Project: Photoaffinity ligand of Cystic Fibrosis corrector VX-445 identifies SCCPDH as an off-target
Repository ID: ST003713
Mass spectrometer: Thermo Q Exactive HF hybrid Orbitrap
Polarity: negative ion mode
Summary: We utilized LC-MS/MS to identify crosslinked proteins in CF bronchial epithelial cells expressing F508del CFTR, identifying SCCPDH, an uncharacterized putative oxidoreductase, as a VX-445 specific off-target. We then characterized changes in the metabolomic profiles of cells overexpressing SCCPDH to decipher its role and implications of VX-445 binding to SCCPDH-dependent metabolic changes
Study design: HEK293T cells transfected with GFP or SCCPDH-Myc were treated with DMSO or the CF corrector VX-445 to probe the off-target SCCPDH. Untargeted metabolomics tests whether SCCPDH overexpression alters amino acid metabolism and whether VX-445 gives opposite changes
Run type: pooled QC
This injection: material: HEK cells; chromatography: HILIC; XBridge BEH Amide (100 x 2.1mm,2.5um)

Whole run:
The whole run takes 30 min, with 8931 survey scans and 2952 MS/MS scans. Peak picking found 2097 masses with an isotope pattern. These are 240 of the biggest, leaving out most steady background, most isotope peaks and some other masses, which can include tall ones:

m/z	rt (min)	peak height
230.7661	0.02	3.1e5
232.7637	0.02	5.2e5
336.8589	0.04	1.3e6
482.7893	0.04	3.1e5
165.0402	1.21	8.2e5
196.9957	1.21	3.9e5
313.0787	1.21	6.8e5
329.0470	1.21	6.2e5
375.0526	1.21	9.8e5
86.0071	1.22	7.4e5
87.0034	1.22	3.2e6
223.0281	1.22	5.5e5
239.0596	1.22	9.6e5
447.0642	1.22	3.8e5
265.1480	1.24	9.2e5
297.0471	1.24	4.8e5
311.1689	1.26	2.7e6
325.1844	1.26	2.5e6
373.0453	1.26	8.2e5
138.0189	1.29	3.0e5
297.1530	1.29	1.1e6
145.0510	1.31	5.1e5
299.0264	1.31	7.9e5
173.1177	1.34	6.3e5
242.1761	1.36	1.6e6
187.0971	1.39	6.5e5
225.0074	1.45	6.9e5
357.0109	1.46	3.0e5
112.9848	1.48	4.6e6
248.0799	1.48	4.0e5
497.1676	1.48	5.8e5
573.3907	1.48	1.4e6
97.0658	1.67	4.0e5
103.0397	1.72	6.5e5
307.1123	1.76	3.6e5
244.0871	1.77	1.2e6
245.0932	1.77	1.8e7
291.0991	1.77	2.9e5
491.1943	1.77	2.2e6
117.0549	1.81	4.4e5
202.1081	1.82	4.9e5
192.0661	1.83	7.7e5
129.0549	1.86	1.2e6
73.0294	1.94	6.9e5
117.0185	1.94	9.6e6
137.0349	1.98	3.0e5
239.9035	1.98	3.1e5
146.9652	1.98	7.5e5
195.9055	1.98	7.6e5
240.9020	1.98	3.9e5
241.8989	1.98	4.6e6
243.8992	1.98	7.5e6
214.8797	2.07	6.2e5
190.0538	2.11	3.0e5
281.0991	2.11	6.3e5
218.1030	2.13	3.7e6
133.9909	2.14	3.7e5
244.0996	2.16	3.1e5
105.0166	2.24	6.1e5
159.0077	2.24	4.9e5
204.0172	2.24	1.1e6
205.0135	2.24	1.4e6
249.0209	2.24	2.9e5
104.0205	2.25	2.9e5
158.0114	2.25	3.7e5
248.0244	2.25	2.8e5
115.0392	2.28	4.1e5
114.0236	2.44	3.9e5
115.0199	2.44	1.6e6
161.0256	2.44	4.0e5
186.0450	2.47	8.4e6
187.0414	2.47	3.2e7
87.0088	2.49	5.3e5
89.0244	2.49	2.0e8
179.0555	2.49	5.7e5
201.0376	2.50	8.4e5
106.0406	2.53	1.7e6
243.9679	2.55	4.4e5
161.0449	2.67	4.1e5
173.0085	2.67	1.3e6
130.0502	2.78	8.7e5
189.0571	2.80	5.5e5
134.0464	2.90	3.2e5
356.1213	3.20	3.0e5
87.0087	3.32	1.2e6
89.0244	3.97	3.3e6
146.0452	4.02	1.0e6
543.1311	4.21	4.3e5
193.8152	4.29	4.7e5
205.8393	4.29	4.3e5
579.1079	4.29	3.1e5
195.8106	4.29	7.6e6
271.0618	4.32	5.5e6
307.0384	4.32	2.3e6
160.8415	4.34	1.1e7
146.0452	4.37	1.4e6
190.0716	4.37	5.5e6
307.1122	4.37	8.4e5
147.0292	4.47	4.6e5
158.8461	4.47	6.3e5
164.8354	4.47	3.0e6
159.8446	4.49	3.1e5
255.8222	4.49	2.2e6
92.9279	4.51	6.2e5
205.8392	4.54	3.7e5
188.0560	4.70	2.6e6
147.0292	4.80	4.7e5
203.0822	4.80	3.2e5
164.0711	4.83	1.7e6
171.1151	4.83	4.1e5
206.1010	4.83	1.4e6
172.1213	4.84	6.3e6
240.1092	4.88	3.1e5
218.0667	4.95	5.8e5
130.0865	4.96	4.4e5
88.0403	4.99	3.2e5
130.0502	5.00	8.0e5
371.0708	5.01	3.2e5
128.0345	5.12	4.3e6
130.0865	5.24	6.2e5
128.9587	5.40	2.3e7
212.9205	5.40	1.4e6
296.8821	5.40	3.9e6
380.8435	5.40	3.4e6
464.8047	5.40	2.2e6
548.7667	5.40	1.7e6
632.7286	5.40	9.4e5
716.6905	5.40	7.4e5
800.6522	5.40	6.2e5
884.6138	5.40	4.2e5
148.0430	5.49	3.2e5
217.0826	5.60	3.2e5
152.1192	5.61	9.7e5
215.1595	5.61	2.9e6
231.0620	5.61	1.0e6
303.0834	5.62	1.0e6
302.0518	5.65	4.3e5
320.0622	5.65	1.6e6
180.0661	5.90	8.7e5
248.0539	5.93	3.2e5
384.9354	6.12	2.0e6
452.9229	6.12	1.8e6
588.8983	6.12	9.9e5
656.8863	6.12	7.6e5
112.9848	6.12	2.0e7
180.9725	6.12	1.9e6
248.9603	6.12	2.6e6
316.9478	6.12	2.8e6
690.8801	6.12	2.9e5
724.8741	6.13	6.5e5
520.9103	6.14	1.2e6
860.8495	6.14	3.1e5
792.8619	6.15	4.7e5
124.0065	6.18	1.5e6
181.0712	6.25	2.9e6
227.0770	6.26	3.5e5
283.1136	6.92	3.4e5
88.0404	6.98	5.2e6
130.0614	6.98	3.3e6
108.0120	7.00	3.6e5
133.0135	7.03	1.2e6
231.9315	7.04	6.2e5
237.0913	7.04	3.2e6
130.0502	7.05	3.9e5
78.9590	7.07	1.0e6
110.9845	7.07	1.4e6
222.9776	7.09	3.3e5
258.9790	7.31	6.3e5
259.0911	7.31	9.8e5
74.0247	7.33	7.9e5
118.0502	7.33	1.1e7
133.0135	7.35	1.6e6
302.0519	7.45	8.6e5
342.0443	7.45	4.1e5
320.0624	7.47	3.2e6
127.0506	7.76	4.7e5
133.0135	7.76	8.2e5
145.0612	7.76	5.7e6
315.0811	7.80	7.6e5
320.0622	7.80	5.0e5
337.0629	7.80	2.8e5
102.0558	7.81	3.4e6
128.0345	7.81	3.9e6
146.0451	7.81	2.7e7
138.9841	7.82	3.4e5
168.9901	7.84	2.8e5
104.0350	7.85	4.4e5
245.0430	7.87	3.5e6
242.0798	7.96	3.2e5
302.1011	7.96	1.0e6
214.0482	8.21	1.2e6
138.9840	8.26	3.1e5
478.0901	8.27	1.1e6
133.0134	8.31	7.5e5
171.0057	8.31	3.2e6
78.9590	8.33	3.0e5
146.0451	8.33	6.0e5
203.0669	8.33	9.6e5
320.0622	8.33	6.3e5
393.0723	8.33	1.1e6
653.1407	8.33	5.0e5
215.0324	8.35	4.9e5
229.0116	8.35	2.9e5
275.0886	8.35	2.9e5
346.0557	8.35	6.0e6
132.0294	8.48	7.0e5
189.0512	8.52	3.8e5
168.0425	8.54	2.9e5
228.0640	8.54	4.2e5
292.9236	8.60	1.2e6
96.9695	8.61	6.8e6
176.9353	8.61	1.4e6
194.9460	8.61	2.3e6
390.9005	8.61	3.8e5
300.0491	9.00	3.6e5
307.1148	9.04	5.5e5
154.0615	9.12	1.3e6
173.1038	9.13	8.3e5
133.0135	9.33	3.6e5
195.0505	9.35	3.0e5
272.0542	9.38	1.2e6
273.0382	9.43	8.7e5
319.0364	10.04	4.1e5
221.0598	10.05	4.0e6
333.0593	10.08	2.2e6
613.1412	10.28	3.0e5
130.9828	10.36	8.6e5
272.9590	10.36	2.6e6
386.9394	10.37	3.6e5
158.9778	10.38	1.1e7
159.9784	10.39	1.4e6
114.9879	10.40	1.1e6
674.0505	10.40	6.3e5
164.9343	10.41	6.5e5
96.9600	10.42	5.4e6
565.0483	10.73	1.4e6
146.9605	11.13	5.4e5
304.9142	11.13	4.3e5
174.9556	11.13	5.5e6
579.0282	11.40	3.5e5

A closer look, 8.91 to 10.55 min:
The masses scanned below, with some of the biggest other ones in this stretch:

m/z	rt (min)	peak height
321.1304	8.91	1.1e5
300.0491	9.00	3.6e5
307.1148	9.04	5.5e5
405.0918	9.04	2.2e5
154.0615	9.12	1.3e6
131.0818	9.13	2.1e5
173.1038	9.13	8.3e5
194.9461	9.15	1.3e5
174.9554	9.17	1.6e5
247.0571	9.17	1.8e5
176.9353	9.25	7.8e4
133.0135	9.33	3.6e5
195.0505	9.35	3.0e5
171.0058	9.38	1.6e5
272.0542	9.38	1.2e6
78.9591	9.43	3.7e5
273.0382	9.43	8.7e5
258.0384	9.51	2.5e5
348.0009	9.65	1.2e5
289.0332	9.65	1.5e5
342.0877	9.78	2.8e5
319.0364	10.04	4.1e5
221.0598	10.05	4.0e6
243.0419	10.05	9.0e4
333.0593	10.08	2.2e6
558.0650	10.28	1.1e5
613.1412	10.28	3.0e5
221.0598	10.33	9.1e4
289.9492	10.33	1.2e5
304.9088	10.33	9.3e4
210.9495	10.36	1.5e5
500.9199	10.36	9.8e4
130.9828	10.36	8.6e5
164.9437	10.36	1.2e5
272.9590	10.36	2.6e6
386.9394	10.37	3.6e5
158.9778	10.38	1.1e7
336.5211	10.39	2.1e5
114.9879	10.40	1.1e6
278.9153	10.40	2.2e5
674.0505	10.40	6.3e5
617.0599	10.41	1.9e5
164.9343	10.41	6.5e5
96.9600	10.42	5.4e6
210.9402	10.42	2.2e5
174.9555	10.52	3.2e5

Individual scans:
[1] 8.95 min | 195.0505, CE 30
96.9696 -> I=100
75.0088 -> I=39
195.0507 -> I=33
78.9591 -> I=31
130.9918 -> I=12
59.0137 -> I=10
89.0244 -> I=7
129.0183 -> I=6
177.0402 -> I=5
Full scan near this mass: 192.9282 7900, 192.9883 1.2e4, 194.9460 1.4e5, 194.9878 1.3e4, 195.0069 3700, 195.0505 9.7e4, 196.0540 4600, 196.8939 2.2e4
[M-H]- of C6H12O7; probably Gluconic acid, O=C(O)C(O)C(O)C(O)C(O)CO or a near isomer. Some main peaks are unassigned, so the spectrum may be mixed. The spectrum may be mixed.

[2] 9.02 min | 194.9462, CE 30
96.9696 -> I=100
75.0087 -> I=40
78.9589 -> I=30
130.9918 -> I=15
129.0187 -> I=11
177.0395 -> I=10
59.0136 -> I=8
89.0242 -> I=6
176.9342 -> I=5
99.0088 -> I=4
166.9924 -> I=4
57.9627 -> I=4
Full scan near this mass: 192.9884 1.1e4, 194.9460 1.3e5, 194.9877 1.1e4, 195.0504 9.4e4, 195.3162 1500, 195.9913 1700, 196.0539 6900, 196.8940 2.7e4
Probably not a sample metabolite as such: salt cluster ion, C2H5O6PK-. (p = 0.97)

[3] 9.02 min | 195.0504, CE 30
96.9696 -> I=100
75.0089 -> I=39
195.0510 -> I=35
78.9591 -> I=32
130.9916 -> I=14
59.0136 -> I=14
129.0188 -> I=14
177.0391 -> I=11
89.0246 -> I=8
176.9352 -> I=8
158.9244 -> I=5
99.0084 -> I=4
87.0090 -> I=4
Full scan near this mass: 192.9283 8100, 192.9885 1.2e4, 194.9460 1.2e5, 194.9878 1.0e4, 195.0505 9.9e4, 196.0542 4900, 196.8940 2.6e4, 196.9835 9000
[M-H]- of C6H12O7; probably Gluconic acid, O=C(O)C(O)C(O)C(O)C(O)CO or a near isomer. Some main peaks are unassigned, so the spectrum may be mixed. The spectrum may be mixed.

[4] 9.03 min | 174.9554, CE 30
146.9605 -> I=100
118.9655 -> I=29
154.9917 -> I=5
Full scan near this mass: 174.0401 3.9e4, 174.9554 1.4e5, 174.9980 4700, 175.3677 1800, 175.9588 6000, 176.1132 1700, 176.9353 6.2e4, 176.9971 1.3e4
Likely inorganic or metal-containing ion. (p = 0.65)

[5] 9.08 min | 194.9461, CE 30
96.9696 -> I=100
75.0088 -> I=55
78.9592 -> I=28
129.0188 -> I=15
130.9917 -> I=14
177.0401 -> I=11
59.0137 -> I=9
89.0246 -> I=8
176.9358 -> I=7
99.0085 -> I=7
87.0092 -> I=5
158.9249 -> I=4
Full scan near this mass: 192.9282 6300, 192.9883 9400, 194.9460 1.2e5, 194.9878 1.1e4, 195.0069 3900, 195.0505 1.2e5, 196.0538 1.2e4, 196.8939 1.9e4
Probably not a sample metabolite as such: salt cluster ion, C2H5O6PK-. (p = 0.97) The spectrum may be mixed.

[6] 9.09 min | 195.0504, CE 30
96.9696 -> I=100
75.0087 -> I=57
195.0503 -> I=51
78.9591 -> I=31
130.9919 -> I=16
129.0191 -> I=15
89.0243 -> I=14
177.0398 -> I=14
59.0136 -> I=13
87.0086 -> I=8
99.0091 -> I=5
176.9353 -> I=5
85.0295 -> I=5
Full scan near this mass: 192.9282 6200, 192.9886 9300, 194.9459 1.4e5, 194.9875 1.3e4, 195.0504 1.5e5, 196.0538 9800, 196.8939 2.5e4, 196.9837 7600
[M-H]- of C6H12O7; probably Gluconic acid, O=C(O)C(O)C(O)C(O)C(O)CO or a near isomer. The spectrum may be mixed.

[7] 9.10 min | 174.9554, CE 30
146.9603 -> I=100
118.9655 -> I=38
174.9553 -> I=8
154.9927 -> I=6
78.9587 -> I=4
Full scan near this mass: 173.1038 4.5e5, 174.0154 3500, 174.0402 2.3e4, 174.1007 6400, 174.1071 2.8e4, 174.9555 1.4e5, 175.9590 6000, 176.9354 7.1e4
Likely inorganic or metal-containing ion. (p = 0.80)

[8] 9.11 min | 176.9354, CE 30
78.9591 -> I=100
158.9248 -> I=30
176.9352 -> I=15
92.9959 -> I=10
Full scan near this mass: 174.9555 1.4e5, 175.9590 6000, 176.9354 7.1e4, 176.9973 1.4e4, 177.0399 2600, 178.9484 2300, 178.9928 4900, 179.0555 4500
Likely inorganic or metal-containing ion. (p = 0.80)

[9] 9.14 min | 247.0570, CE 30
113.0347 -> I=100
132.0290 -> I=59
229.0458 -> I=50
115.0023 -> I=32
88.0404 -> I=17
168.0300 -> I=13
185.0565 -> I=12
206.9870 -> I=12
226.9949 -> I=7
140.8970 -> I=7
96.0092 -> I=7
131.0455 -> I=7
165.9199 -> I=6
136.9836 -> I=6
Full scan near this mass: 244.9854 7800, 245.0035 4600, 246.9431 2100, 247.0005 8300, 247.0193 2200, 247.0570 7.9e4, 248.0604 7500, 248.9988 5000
[M-H]- of C8H12N2O7; probably Aspartyl-Aspartate, NC(CC(=O)O)C(=O)NC(CC(=O)O)C(=O)O or a near isomer. (p = 0.83). Likely class: Carboxylic acids and derivatives.
Peaks: 229.0458: C8H9N2O6- | 185.0565: C7H9N2O4- | 168.0300: C7H6NO4- | 132.0290: C4H6NO4- | 131.0455: C4H7N2O3- | 115.0023: C4H3O4- | 113.0347: C4H5N2O2- | 96.0092: C4H2NO2- | 88.0404: C3H6NO2-

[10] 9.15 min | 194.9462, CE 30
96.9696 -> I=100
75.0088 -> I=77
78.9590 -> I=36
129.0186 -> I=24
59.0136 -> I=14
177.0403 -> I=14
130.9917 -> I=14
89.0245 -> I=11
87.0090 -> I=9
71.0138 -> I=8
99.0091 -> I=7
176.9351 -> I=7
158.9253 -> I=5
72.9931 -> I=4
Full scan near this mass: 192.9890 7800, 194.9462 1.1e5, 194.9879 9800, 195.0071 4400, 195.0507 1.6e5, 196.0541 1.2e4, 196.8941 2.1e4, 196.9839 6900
Probably not a sample metabolite as such: salt cluster ion, C2H5O6PK-. (p = 0.97) The spectrum may be mixed.

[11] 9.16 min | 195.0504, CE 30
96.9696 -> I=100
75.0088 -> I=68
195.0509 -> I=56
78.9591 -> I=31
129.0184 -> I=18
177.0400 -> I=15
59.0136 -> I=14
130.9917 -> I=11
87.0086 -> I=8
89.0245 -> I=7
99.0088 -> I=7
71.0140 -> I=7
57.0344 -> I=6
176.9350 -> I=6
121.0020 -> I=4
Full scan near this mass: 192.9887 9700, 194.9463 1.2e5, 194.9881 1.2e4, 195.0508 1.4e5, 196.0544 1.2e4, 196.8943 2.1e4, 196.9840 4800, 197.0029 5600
[M-H]- of C6H12O7; probably Gluconic acid, O=C(O)C(O)C(O)C(O)C(O)CO or a near isomer.

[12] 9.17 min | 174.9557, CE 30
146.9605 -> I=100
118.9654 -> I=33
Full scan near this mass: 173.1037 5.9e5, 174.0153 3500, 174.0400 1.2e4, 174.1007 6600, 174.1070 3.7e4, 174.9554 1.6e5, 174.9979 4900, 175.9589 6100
Likely inorganic or metal-containing ion. This scan alone may not settle the call. (p = 0.78)

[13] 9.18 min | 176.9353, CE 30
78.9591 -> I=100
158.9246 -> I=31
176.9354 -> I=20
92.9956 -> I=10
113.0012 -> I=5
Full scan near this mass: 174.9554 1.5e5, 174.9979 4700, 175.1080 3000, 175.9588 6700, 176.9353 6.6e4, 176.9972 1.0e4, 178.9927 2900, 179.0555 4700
Likely inorganic or metal-containing ion. (p = 0.80)

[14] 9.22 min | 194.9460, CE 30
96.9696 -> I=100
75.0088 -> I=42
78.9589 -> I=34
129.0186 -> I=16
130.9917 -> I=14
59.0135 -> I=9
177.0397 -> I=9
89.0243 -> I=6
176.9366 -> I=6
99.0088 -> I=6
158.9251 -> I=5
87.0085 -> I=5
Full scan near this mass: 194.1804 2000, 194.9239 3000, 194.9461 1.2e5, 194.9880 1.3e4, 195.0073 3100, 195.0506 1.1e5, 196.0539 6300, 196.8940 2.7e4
Probably not a sample metabolite as such: salt cluster ion, C2H5O6PK-. (p = 0.97) The spectrum may be mixed.

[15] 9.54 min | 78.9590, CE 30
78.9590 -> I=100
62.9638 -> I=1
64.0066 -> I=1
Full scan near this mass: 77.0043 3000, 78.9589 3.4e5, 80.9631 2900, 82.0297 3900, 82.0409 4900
Composition O3P-; not identified further. Possibly formed in the source.

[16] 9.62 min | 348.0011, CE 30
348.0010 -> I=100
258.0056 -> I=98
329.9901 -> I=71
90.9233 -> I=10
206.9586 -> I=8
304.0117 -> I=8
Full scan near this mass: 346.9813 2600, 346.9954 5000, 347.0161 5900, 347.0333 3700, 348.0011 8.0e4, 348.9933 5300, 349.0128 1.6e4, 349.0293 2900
Precursor loses H2O to 329.9901. Formula candidates: C15H10NO5S2- 0.33. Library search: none.

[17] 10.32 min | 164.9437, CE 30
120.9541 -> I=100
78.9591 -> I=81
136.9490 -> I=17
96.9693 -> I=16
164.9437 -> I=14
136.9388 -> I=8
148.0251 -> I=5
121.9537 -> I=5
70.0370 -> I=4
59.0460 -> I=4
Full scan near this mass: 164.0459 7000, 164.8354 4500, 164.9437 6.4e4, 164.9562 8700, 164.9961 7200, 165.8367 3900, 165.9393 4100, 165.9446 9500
Likely inorganic or metal-containing ion. (p = 0.80)

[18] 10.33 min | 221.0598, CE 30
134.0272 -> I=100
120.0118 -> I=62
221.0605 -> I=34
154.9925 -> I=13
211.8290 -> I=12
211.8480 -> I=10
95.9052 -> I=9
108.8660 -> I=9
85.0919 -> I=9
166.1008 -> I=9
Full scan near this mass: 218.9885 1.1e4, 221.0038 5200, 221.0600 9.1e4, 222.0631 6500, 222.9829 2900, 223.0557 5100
Tentatively Cystathionine, NC(CCSCC(N)C(=O)O)C(=O)O or a related isomer (C7H14N2O4S, [M-H]-). (p = 0.57).
Peaks: 221.0605: C7H13N2O4S- (precursor) | 154.9925: C5H3N2O2S- | 134.0272: C4H8NO2S- | 120.0118: C3H6NO2S-
Structure candidates for C7H14N2O4S [M-H]-, most likely first: 0.36 Cystathionine, NC(CCSCC(N)C(=O)O)C(=O)O | 0.64 none of these

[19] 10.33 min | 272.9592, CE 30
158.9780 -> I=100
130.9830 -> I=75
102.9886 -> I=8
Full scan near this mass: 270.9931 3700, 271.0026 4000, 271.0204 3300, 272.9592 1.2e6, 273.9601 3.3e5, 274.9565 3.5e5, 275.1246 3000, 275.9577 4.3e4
Likely inorganic or metal-containing ion. (p = 0.80)

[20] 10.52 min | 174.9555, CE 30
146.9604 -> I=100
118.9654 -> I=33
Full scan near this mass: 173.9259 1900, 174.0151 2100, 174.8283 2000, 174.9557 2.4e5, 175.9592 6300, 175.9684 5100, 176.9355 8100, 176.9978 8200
Likely inorganic or metal-containing ion. This scan alone may not settle the call. (p = 0.78)

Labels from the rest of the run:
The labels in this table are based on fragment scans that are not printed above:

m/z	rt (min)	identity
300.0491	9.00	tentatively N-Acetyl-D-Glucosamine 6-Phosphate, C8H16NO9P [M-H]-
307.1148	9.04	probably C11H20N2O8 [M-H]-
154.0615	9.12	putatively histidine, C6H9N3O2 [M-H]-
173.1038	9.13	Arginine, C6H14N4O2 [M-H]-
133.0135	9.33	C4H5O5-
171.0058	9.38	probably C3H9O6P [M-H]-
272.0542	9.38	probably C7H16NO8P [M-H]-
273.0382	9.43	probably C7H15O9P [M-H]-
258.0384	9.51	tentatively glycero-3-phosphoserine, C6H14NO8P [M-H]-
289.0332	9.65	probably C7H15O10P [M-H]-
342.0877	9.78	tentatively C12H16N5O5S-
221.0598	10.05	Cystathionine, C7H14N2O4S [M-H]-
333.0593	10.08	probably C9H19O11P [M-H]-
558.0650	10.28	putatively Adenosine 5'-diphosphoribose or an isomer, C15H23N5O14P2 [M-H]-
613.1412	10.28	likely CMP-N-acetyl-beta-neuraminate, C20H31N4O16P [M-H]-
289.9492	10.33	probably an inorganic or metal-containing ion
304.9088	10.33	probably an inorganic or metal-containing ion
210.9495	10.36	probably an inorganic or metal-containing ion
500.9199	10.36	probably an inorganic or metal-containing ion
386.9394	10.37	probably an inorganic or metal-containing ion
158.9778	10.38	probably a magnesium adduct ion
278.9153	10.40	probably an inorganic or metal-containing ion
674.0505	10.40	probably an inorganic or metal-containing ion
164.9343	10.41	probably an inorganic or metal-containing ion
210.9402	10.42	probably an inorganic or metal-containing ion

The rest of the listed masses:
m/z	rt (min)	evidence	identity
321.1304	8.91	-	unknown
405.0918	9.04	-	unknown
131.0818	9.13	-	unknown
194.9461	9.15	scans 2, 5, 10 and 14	probably a salt cluster ion
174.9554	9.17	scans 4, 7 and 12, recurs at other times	probably an inorganic or metal-containing ion (perhaps background, or a peak's tail)
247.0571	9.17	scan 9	likely Aspartyl-Aspartate or an isomer, C8H12N2O7 [M-H]-
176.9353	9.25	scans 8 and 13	probably an inorganic or metal-containing ion
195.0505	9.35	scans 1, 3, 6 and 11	likely Gluconic acid or an isomer, C6H12O7 [M-H]- (the spectrum may be mixed)
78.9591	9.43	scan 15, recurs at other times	probably O3P- (perhaps background, or a peak's tail)
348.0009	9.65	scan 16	unknown
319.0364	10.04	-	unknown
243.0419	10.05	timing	probably [M+Na-2H]- of the molecule that gives 221.0598 (Cystathionine)
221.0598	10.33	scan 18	tentatively Cystathionine or an isomer, C7H14N2O4S [M-H]-
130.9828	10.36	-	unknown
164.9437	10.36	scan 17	probably an inorganic or metal-containing ion
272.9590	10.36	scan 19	probably an inorganic or metal-containing ion
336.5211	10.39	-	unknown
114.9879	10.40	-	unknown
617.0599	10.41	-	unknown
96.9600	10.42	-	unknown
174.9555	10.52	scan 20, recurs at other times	probably an inorganic or metal-containing ion (perhaps background, or a peak's tail)

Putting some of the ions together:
- At 10.05 min, 2 masses probably come from one molecule, Cystathionine (C7H14N2O4S): 221.0598 [M-H]- and 243.0419 [M+Na-2H]-.